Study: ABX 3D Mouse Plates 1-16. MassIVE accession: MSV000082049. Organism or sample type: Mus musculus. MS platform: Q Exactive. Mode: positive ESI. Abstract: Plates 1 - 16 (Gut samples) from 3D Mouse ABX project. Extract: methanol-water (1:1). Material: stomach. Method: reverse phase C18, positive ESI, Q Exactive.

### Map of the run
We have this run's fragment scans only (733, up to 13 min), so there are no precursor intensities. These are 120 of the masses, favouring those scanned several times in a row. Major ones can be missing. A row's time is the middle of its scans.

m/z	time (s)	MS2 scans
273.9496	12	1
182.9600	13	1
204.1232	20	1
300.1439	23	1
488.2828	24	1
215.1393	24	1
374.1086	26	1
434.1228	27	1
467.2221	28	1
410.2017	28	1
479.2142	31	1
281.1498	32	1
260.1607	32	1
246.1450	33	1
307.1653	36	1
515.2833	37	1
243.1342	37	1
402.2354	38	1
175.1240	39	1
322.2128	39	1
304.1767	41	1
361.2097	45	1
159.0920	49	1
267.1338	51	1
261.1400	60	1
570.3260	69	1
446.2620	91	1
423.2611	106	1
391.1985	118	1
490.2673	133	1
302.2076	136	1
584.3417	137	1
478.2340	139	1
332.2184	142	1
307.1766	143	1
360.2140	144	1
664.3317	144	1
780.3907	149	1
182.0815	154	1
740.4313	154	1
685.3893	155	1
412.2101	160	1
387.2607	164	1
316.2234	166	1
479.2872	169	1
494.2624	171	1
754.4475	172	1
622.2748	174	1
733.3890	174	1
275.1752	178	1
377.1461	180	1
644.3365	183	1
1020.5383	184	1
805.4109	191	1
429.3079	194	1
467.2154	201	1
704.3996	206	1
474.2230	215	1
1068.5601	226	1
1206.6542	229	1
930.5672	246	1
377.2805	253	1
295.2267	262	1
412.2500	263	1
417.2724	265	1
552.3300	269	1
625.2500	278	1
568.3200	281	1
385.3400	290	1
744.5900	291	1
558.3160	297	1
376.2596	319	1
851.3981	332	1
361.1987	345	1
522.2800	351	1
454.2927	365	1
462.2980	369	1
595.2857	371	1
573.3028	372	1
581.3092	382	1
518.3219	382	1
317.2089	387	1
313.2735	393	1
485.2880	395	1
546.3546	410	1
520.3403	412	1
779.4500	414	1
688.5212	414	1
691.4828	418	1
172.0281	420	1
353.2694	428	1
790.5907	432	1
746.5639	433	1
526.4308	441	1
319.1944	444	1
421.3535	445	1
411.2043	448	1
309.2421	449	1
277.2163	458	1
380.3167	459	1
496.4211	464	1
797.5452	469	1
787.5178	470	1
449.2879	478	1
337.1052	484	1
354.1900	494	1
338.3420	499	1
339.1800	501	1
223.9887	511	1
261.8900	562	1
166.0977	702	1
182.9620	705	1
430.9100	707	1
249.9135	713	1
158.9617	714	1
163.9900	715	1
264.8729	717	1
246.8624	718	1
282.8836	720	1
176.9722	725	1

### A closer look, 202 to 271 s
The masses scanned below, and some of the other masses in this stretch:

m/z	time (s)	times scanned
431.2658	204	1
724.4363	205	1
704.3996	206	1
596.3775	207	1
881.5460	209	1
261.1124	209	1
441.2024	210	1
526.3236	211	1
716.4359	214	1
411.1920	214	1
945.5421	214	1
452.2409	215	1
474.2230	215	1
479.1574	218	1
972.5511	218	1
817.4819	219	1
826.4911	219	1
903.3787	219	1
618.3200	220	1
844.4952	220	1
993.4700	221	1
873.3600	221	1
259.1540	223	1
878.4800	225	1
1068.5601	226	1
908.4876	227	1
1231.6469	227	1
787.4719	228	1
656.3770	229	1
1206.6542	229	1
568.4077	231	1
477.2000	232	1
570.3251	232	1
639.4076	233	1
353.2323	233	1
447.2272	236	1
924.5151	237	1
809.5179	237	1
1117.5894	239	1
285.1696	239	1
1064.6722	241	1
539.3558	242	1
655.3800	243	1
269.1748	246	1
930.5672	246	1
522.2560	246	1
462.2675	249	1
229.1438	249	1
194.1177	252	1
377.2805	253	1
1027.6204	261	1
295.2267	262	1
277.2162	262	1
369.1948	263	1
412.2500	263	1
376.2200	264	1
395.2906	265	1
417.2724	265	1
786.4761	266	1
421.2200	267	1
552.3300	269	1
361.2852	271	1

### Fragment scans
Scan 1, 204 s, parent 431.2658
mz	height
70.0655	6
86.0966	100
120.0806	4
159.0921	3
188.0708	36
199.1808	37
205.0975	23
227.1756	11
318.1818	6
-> Ion C23H35N4O4+, likely [M+H]+ of C23H34N4O4; structure open. (p = 1.00). Class: Polypeptides.
Possible structures for C23H34N4O4 [M+H]+ (probability): CC(C)CC(N)C(=O)NC(CC(C)C)C(=O)NC(Cc1c[nH]c2ccccc12)C(=O)O, p=0.17 | CCC(C)C(N)C(=O)NC(CC(C)C)C(=O)NC(Cc1c[nH]c2ccccc12)C(=O)O, p=0.12 | CCC(C)C(NC(=O)C(N)CC(C)C)C(=O)NC(Cc1c[nH]c2ccccc12)C(=O)O, p=0.10 | CCC(C)C(N)C(=O)NC(C(=O)NC(Cc1c[nH]c2ccccc12)C(=O)O)C(C)CC, p=0.08 | something else, p=0.53
Peaks: 70.0655 C4H8N+ | 86.0966 C5H12N+ | 188.0708 C11H10NO2+ | 199.1808 C11H23N2O+ | 205.0975 C11H13N2O2+ | 227.1756 C12H23N2O2+ | 318.1818 C17H24N3O3+

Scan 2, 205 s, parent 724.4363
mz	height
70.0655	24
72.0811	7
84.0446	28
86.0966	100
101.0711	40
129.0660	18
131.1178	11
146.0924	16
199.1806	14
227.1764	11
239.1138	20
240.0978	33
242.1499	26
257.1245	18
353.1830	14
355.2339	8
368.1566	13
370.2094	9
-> By mass alone: 146.0924 C5H12N3O2+, 129.0660 C5H9N2O2+, 101.0711 C4H9N2O+, 86.0966 C5H12N+, 84.0446 C4H6NO+, 72.0811 C4H10N+, 70.0655 C4H8N+. Often a marker: 86.0966 (leucine or isoleucine immonium), 84.0446 (glutamate or glutamine fragment), 70.0655 (proline immonium); isomers are possible. Formula: undetermined. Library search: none.

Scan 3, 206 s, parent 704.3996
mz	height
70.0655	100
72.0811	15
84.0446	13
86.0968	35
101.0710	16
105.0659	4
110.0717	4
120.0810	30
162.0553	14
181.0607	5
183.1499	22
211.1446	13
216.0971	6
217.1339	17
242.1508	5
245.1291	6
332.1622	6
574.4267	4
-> Tentatively CC(C)CC(N)C(=O)N1CCCC1C(=O)NC(Cc1ccccc1)C(=O)NC(CO)C(=O)NC(CCC(N)=O)C(=O)NC(CC(C)C)C(=O)O or a related isomer (C34H53N7O9, [M+H]+). (p = 0.56).
Peaks: 70.0655 C4H8N+ | 72.0811 C4H10N+ | 84.0446 C4H6NO+ | 86.0968 C5H12N+ | 101.0710 C4H9N2O+ | 105.0659 C3H9N2O2+ | 110.0717 C5H8N3+ | 120.0810 C8H10N+ | 162.0553 C9H8NO2+ | 181.0607 C8H9N2O3+ | 183.1499 C10H19N2O+ | 211.1446 C11H19N2O2+ | 217.1339 C13H17N2O+ | 242.1508 C11H20N3O3+ | 245.1291 C14H17N2O2+

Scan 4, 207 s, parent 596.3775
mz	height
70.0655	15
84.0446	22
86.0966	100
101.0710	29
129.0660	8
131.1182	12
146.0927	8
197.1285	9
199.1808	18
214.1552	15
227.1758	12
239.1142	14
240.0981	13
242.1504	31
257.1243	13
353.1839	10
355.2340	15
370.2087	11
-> By mass alone: 131.1182 C6H15N2O+, 129.0660 C5H9N2O2+, 101.0710 C4H9N2O+, 86.0966 C5H12N+, 84.0446 C4H6NO+, 70.0655 C4H8N+. Often a marker: 86.0966 (leucine or isoleucine immonium), 84.0446 (glutamate or glutamine fragment); isomers are possible. Formula: undetermined. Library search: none.

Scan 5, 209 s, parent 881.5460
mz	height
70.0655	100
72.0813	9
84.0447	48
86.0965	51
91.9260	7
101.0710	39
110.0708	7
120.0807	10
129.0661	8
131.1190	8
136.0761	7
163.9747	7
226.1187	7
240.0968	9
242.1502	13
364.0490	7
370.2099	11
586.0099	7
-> By mass alone: 136.0761 C8H10NO+, 129.0661 C5H9N2O2+, 120.0807 C8H10N+, 110.0708 C5H8N3+, 101.0710 C4H9N2O+, 86.0965 C5H12N+, 84.0447 C4H6NO+, 72.0813 C4H10N+, 70.0655 C4H8N+. Often a marker: 86.0965 (leucine or isoleucine immonium), 84.0447 (glutamate or glutamine fragment), 70.0655 (proline immonium); isomers are possible. Formula: undetermined. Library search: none.

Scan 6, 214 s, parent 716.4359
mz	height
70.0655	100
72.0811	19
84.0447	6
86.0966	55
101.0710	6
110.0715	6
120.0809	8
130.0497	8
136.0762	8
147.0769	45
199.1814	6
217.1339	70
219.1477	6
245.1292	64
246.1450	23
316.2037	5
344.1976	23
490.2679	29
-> Ion C36H58N7O8+, likely [M+H]+ of C36H57N7O8; structure open. (p = 0.87).
Peaks: 70.0655 C4H8N+ | 72.0811 C4H10N+ | 84.0447 C4H6NO+ | 86.0966 C5H12N+ | 101.0710 C4H9N2O+ | 110.0715 C5H8N3+ | 120.0809 C8H10N+ | 130.0497 C5H8NO3+ | 136.0762 C8H10NO+ | 147.0769 C5H11N2O3+ | 199.1814 C11H23N2O+ | 217.1339 C13H17N2O+ | 245.1292 C14H17N2O2+ | 246.1450 C10H20N3O4+ | 344.1976 C19H26N3O3+ | 490.2679 C24H36N5O6+

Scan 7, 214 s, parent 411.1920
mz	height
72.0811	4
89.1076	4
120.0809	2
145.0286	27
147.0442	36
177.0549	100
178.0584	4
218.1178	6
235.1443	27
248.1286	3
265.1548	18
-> [M+H]+ of C23H26N2O5, probably COc1cc(C=CC(=O)NCCCCNC(=O)C=Cc2ccc(O)cc2)ccc1O. (p = 0.73).
Possible structures for C23H26N2O5 [M+H]+ (probability): COc1cc(C=CC(=O)NCCCCNC(=O)C=Cc2ccc(O)cc2)ccc1O, p=0.73 | Coumaroyl feruloylputrescine, COc1cc(C=CC(=O)N(CCCCN)C(=O)C=Cc2ccc(O)cc2)ccc1O, p=0.04 | something else, p=0.23
Peaks: 72.0811 C4H10N+ | 89.1076 C4H13N2+ | 145.0286 C9H5O2+ | 147.0442 C9H7O2+ coumaroyl acylium | 177.0549 C10H9O3+ feruloyl acylium | 218.1178 C13H16NO2+ (piece *CCCCNC(=O)C=Cc1ccc(O)cc1) | 235.1443 C13H19N2O2+ (piece *NCCCCNC(=O)C=Cc1ccc(O)cc1) | 265.1548 C14H21N2O3+

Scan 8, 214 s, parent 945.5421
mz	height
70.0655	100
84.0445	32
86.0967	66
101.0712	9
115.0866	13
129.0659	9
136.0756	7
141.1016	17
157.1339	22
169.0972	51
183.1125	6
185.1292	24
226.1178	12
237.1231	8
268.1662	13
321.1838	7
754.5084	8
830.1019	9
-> Ion C45H73N10O12+, likely [M+H]+ of C45H72N10O12; structure open. This scan alone may not settle the call. (p = 0.79).
Peaks: 70.0655 C4H8N+ | 84.0445 C4H6NO+ | 86.0967 C5H12N+ | 101.0712 C4H9N2O+ | 115.0866 C5H11N2O+ | 129.0659 C5H9N2O2+ | 136.0756 C8H10NO+ | 141.1016 C7H13N2O+ | 157.1339 C8H17N2O+ | 169.0972 C8H13N2O2+ | 183.1125 C9H15N2O2+ | 185.1292 C9H17N2O2+ | 237.1231 C12H17N2O3+ | 268.1662 C13H22N3O3+

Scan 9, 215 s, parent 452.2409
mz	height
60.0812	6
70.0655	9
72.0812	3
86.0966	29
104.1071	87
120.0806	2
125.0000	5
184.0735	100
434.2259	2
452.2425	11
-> Best ion formula, uncertain: C20H39NO8P+. (p = 0.88).
Peaks: 60.0812 C3H10N+ | 70.0655 C4H8N+ | 86.0966 C5H12N+ | 104.1071 C5H14NO+ | 125.0000 C2H6O4P+ | 184.0735 C5H15NO4P+ | 452.2425 precursor

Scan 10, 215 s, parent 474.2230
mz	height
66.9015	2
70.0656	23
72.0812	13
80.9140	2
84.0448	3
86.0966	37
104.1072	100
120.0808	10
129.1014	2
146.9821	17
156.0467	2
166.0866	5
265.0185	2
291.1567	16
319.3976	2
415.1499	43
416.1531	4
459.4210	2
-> Ion C20H38NNaO8P+, likely [M+Na]+ of C20H38NO8P; structure open. This ion alone may not settle the call. (p = 0.79).
Peaks: 70.0656 C4H8N+ | 72.0812 C4H10N+ | 86.0966 C5H12N+ | 104.1072 C5H14NO+ | 120.0808 C8H10N+ | 146.9821 C2H5NaO4P+ | 166.0866 C9H12NO2+ | 291.1567 C15H24NaO4+ | 415.1499 C17H29NaO8P+ (loss of C3H9N)

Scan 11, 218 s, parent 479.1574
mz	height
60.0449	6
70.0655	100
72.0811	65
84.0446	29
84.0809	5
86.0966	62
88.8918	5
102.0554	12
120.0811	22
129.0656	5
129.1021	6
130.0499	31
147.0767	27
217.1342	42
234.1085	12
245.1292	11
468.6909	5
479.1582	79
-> [M+K]+ of C24H28N2O6; best candidate, uncertain: Diferuloyl putrescine, COc1cc(C=CC(=O)NCCCCNC(=O)C=Cc2ccc(O)c(OC)c2)ccc1O. This ion alone may not settle the call. (p = 0.63).
Peaks: 60.0449 C2H6NO+ | 70.0655 C4H8N+ | 72.0811 C4H10N+ | 84.0446 C4H6NO+ | 84.0809 C5H10N+ | 86.0966 C5H12N+ | 102.0554 C4H8NO2+ | 120.0811 C8H10N+ | 129.0656 C5H9N2O2+ | 129.1021 C6H13N2O+ | 130.0499 C5H8NO3+ | 147.0767 C5H11N2O3+ | 217.1342 C13H17N2O+ | 245.1292 C14H17N2O2+ | 479.1582 precursor

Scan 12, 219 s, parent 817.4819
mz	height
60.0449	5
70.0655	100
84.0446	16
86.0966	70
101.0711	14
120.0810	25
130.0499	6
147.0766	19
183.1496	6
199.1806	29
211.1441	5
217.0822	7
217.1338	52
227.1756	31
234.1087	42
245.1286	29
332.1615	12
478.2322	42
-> Best ion formula, uncertain: C40H65N8O10+. (p = 0.66).
Peaks: 60.0449 C2H6NO+ | 70.0655 C4H8N+ | 84.0446 C4H6NO+ | 86.0966 C5H12N+ | 101.0711 C4H9N2O+ | 120.0810 C8H10N+ | 130.0499 C5H8NO3+ | 147.0766 C5H11N2O3+ | 183.1496 C10H19N2O+ | 199.1806 C11H23N2O+ | 211.1441 C11H19N2O2+ | 217.0822 C8H13N2O5+ | 217.1338 C13H17N2O+ | 227.1756 C12H23N2O2+ | 234.1087 C8H16N3O5+ | 245.1286 C14H17N2O2+

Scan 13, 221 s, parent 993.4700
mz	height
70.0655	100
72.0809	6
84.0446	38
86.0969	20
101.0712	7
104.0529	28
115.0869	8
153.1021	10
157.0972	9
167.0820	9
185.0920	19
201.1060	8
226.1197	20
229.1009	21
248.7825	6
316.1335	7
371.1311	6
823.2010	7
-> By mass alone: 167.0820 C8H11N2O2+, 115.0869 C5H11N2O+, 101.0712 C4H9N2O+, 86.0969 C5H12N+, 84.0446 C4H6NO+, 72.0809 C4H10N+, 70.0655 C4H8N+. Often a marker: 86.0969 (leucine or isoleucine immonium), 84.0446 (glutamate or glutamine fragment), 70.0655 (proline immonium); isomers are possible. Formula: undetermined. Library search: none.

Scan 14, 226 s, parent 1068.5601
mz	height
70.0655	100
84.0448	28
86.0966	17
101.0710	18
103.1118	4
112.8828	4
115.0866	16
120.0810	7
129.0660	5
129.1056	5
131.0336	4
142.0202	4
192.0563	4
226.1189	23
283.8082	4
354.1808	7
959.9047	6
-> By mass alone: 120.0810 C8H10N+, 115.0866 C5H11N2O+, 101.0710 C4H9N2O+, 86.0966 C5H12N+, 84.0448 C4H6NO+, 70.0655 C4H8N+. Often a marker: 86.0966 (leucine or isoleucine immonium), 84.0448 (glutamate or glutamine fragment), 70.0655 (proline immonium); isomers are possible. Formula: undetermined. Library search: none.

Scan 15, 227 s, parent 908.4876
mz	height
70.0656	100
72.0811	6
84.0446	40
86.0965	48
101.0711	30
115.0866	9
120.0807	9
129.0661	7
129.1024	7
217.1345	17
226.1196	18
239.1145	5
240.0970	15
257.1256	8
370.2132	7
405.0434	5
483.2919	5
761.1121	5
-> By mass alone: 129.0661 C5H9N2O2+, 120.0807 C8H10N+, 115.0866 C5H11N2O+, 101.0711 C4H9N2O+, 86.0965 C5H12N+, 84.0446 C4H6NO+, 72.0811 C4H10N+, 70.0656 C4H8N+. Often a marker: 86.0965 (leucine or isoleucine immonium), 84.0446 (glutamate or glutamine fragment), 70.0656 (proline immonium); isomers are possible. Formula: undetermined. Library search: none.

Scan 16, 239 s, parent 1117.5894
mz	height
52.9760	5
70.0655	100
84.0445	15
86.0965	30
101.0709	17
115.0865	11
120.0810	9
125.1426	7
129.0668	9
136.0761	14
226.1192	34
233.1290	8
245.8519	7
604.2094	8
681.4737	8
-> By mass alone: 136.0761 C8H10NO+, 120.0810 C8H10N+, 115.0865 C5H11N2O+, 101.0709 C4H9N2O+, 86.0965 C5H12N+, 84.0445 C4H6NO+, 70.0655 C4H8N+. Often a marker: 86.0965 (leucine or isoleucine immonium), 84.0445 (glutamate or glutamine fragment), 70.0655 (proline immonium); isomers are possible. Formula: undetermined. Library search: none.

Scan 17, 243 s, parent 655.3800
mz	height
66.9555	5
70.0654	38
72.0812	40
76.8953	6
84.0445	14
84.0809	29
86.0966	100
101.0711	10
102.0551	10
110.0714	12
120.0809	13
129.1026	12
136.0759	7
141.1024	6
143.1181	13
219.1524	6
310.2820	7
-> By mass alone: 129.1026 C6H13N2O+, 120.0809 C8H10N+, 110.0714 C5H8N3+, 102.0551 C4H8NO2+, 101.0711 C4H9N2O+, 86.0966 C5H12N+, 84.0809 C5H10N+, 84.0445 C4H6NO+, 72.0812 C4H10N+, 70.0654 C4H8N+. Often a marker: 86.0966 (leucine or isoleucine immonium), 84.0809 (lysine or pipecolate immonium), 70.0654 (proline immonium); isomers are possible. Formula: undetermined. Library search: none.

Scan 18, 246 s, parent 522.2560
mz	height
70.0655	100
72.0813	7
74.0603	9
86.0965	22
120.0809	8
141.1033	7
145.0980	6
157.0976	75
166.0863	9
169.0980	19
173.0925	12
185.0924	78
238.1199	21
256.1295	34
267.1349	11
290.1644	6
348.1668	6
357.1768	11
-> By mass alone: 173.0925 C7H13N2O3+, 157.0976 C7H13N2O2+, 141.1033 C7H13N2O+, 120.0809 C8H10N+, 86.0965 C5H12N+, 74.0603 C3H8NO+, 72.0813 C4H10N+, 70.0655 C4H8N+. Often a marker: 86.0965 (leucine or isoleucine immonium), 70.0655 (proline immonium); isomers are possible. Formula: undetermined. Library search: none.

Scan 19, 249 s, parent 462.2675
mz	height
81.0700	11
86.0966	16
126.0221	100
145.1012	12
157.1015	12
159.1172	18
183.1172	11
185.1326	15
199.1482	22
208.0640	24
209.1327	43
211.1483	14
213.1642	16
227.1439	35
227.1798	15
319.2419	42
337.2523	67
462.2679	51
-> Best ion formula, uncertain: C26H40NO4S+. (p = 0.64).
Peaks: 81.0700 C6H9+ | 86.0966 C5H12N+ | 126.0221 C2H8NO3S+ | 145.1012 C11H13+ | 157.1015 C12H13+ | 159.1172 C12H15+ | 183.1172 C14H15+ | 185.1326 C14H17+ | 199.1482 C15H19+ | 208.0640 C7H14NO4S+ | 209.1327 C16H17+ | 211.1483 C16H19+ | 213.1642 C16H21+ | 227.1439 C16H19O+ | 227.1798 C17H23+ | 319.2419 C24H31+ | 337.2523 C24H33O+ | 462.2679 precursor

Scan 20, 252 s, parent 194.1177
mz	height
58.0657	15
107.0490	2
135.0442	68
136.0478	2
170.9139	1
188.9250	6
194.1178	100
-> [M]+ of C11H16NO2; best candidate, uncertain: (4-carboxyphenyl)methyl-trimethylazanium, C[N+](C)(C)Cc1ccc(C(=O)O)cc1. (p = 0.57).
Possible structures for C11H16NO2 [M]+ (probability): (4-carboxyphenyl)methyl-trimethylazanium, C[N+](C)(C)Cc1ccc(C(=O)O)cc1, p=0.57 | (3-carboxyphenyl)methyl-trimethylazanium, C[N+](C)(C)Cc1cccc(C(=O)O)c1, p=0.06 | something else, p=0.37
Peaks: 58.0657 C3H8N+ | 135.0442 C8H7O2+ (loss of C3H9N) | 194.1178 precursor

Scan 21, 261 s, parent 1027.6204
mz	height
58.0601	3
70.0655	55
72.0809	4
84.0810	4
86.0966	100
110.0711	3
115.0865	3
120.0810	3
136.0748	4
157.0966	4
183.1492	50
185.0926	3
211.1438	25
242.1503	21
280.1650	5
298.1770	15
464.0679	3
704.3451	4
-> By mass alone: 86.0966 C5H12N+, 70.0655 C4H8N+. Often a marker: 86.0966 (leucine or isoleucine immonium), 70.0655 (proline immonium); isomers are possible. Formula: undetermined. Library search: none.

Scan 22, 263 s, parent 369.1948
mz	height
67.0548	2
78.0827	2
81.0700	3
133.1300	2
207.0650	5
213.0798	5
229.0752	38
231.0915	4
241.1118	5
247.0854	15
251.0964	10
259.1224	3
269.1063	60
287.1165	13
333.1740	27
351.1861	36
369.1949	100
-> Best ion formula, uncertain: C17H29N4O3S+. This scan alone may not settle the call. (p = 0.68).
Peaks: 81.0700 C6H9+ | 213.0798 C8H13N4OS+ | 229.0752 C8H13N4O2S+ | 231.0915 C8H15N4O2S+ | 241.1118 C10H17N4OS+ | 247.0854 C8H15N4O3S+ | 251.0964 C11H15N4OS+ | 259.1224 C10H19N4O2S+ | 269.1063 C11H17N4O2S+ | 287.1165 C11H19N4O3S+ (loss of C6H10) | 333.1740 C17H25N4OS+ (loss of 2 H2O) | 351.1861 C17H27N4O2S+ (loss of H2O) | 369.1949 precursor

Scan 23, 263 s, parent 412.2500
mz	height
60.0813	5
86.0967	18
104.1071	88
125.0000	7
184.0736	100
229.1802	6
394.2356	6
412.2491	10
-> Candidate ion formulas, none certain: C25H34NO4+, score 0.73. The first would be C25H33NO4 as [M+H]+. Under C25H34NO4+: assigned ions: 229.1802 C13H25O3+, 104.1071 C5H14NO+, 86.0967 C5H12N+, 60.0813 C3H10N+. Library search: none.

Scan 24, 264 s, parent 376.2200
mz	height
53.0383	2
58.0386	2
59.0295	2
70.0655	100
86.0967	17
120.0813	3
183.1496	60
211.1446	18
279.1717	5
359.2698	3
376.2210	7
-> By mass alone: 86.0967 C5H12N+, 70.0655 C4H8N+. Often a marker: 86.0967 (leucine or isoleucine immonium), 70.0655 (proline immonium); isomers are possible. Formula: undetermined. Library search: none.

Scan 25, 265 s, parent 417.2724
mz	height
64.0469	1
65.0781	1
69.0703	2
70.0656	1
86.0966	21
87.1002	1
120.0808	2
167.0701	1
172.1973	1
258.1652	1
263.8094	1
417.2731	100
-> Best ion formula, uncertain: C22H38N2NaO4+. This ion alone may not settle the call. (p = 0.68).
Peaks: 69.0703 C5H9+ | 70.0656 C4H8N+ | 86.0966 C5H12N+ | 120.0808 C8H10N+ | 167.0701 C9H11O3+ | 417.2731 precursor

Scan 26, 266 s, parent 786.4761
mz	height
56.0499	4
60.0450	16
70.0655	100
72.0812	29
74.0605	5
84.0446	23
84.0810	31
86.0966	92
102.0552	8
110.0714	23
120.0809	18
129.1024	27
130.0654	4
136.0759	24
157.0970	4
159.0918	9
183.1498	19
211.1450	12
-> Tentatively CCC(C)C(NC(=O)C(N)CC(C)C)C(=O)NC(Cc1ccccc1)C(=O)NC(CO)C(=O)N1CCCC1C(=O)NC(C(=O)N1CCCC1C(=O)O)C(C)CC or a related isomer (C40H63N7O9, [M+H]+). This scan alone may not settle the call. (p = 0.51).
Peaks: 56.0499 C3H6N+ | 60.0450 C2H6NO+ | 70.0655 C4H8N+ | 72.0812 C4H10N+ | 74.0605 C3H8NO+ | 84.0446 C4H6NO+ | 84.0810 C5H10N+ | 86.0966 C5H12N+ | 102.0552 C4H8NO2+ | 110.0714 C5H8N3+ | 120.0809 C8H10N+ | 129.1024 C6H13N2O+ | 136.0759 C8H10NO+ | 159.0918 C10H11N2+ | 183.1498 C10H19N2O+ | 211.1450 C11H19N2O2+

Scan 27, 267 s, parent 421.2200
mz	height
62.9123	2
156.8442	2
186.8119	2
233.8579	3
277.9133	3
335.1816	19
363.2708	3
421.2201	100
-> Best ion formula, uncertain: C21H34NaO7+. This scan alone may not settle the call.

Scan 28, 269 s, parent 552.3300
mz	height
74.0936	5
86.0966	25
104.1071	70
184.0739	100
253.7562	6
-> A weak lead: LPC 18:2;O2, C26H50NO9P, [M+H]+. (p = 0.91).
Peaks: 86.0966 C5H12N+ | 104.1071 C5H14NO+ | 184.0739 C5H15NO4P+

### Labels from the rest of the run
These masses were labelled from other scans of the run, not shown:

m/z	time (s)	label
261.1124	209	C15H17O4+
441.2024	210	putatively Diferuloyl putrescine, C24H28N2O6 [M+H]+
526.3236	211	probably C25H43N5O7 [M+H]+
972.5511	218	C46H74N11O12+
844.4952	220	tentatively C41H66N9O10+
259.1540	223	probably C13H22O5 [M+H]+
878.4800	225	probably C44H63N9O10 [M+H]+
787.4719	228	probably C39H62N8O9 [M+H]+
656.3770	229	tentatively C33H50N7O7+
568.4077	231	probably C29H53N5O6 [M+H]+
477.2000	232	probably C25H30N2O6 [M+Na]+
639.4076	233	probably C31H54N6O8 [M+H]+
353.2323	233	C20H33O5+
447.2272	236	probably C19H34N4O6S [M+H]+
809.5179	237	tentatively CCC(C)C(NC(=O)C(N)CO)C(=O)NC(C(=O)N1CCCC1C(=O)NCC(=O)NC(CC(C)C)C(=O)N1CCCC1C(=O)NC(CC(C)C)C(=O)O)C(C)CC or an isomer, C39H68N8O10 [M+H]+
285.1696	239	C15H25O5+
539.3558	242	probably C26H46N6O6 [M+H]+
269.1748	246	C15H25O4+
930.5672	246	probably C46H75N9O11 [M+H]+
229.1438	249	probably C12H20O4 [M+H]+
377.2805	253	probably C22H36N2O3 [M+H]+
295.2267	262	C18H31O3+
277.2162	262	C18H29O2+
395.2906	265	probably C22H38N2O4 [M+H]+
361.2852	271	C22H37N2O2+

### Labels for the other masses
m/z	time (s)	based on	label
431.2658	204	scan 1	probably C23H34N4O4 [M+H]+
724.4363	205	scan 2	no label
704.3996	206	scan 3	tentatively CC(C)CC(N)C(=O)N1CCCC1C(=O)NC(Cc1ccccc1)C(=O)NC(CO)C(=O)NC(CCC(N)=O)C(=O)NC(CC(C)C)C(=O)O or an isomer, C34H53N7O9 [M+H]+
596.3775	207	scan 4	no label
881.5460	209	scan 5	no label
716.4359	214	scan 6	probably C36H57N7O8 [M+H]+
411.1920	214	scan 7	likely COc1cc(C=CC(=O)NCCCCNC(=O)C=Cc2ccc(O)cc2)ccc1O, C23H26N2O5 [M+H]+
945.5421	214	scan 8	probably C45H72N10O12 [M+H]+
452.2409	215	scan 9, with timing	probably [M+H]+ of the molecule that gives 474.2230 (C20H38NO8P)
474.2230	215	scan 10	probably C20H38NO8P [M+Na]+
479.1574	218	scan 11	tentatively Diferuloyl putrescine, C24H28N2O6 [M+K]+
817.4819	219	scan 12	tentatively C40H65N8O10+
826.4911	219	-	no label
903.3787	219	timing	probably [2M+Na]+ of the molecule that gives 479.1574 (tentatively Diferuloyl putrescine)
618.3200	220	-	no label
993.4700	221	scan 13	no label
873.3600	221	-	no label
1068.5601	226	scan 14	no label
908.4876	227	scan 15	no label
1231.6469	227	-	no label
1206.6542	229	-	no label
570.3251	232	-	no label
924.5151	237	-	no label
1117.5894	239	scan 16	no label
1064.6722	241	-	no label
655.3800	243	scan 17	no label
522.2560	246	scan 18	no label
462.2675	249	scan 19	tentatively C26H40NO4S+
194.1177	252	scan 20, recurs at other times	tentatively (4-carboxyphenyl)methyl-trimethylazanium, C11H16NO2 [M]+, usually a lab contaminant (perhaps background, or a peak's tail)
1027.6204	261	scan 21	no label
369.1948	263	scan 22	tentatively C17H29N4O3S+
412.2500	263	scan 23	no label
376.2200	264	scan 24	no label
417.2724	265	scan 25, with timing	probably [M+Na]+ of the molecule that gives 395.2906 (C22H38N2O4)
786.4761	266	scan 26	tentatively CCC(C)C(NC(=O)C(N)CC(C)C)C(=O)NC(Cc1ccccc1)C(=O)NC(CO)C(=O)N1CCCC1C(=O)NC(C(=O)N1CCCC1C(=O)O)C(C)CC or an isomer, C40H63N7O9 [M+H]+
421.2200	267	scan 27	tentatively C21H34NaO7+
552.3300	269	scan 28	tentatively LPC 18:2;O2, C26H50NO9P [M+H]+

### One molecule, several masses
- At 215 s, 2 masses probably come from one molecule, C20H38NO8P: 474.2230 [M+Na]+ and 452.2409 [M+H]+.
- At 218 s, 2 masses probably come from one molecule, tentatively Diferuloyl putrescine (C24H28N2O6): 479.1574 [M+K]+ and 903.3787 [2M+Na]+.
- At 265 s, 2 masses probably come from one molecule, C22H38N2O4: 395.2906 [M+H]+ and 417.2724 [M+Na]+.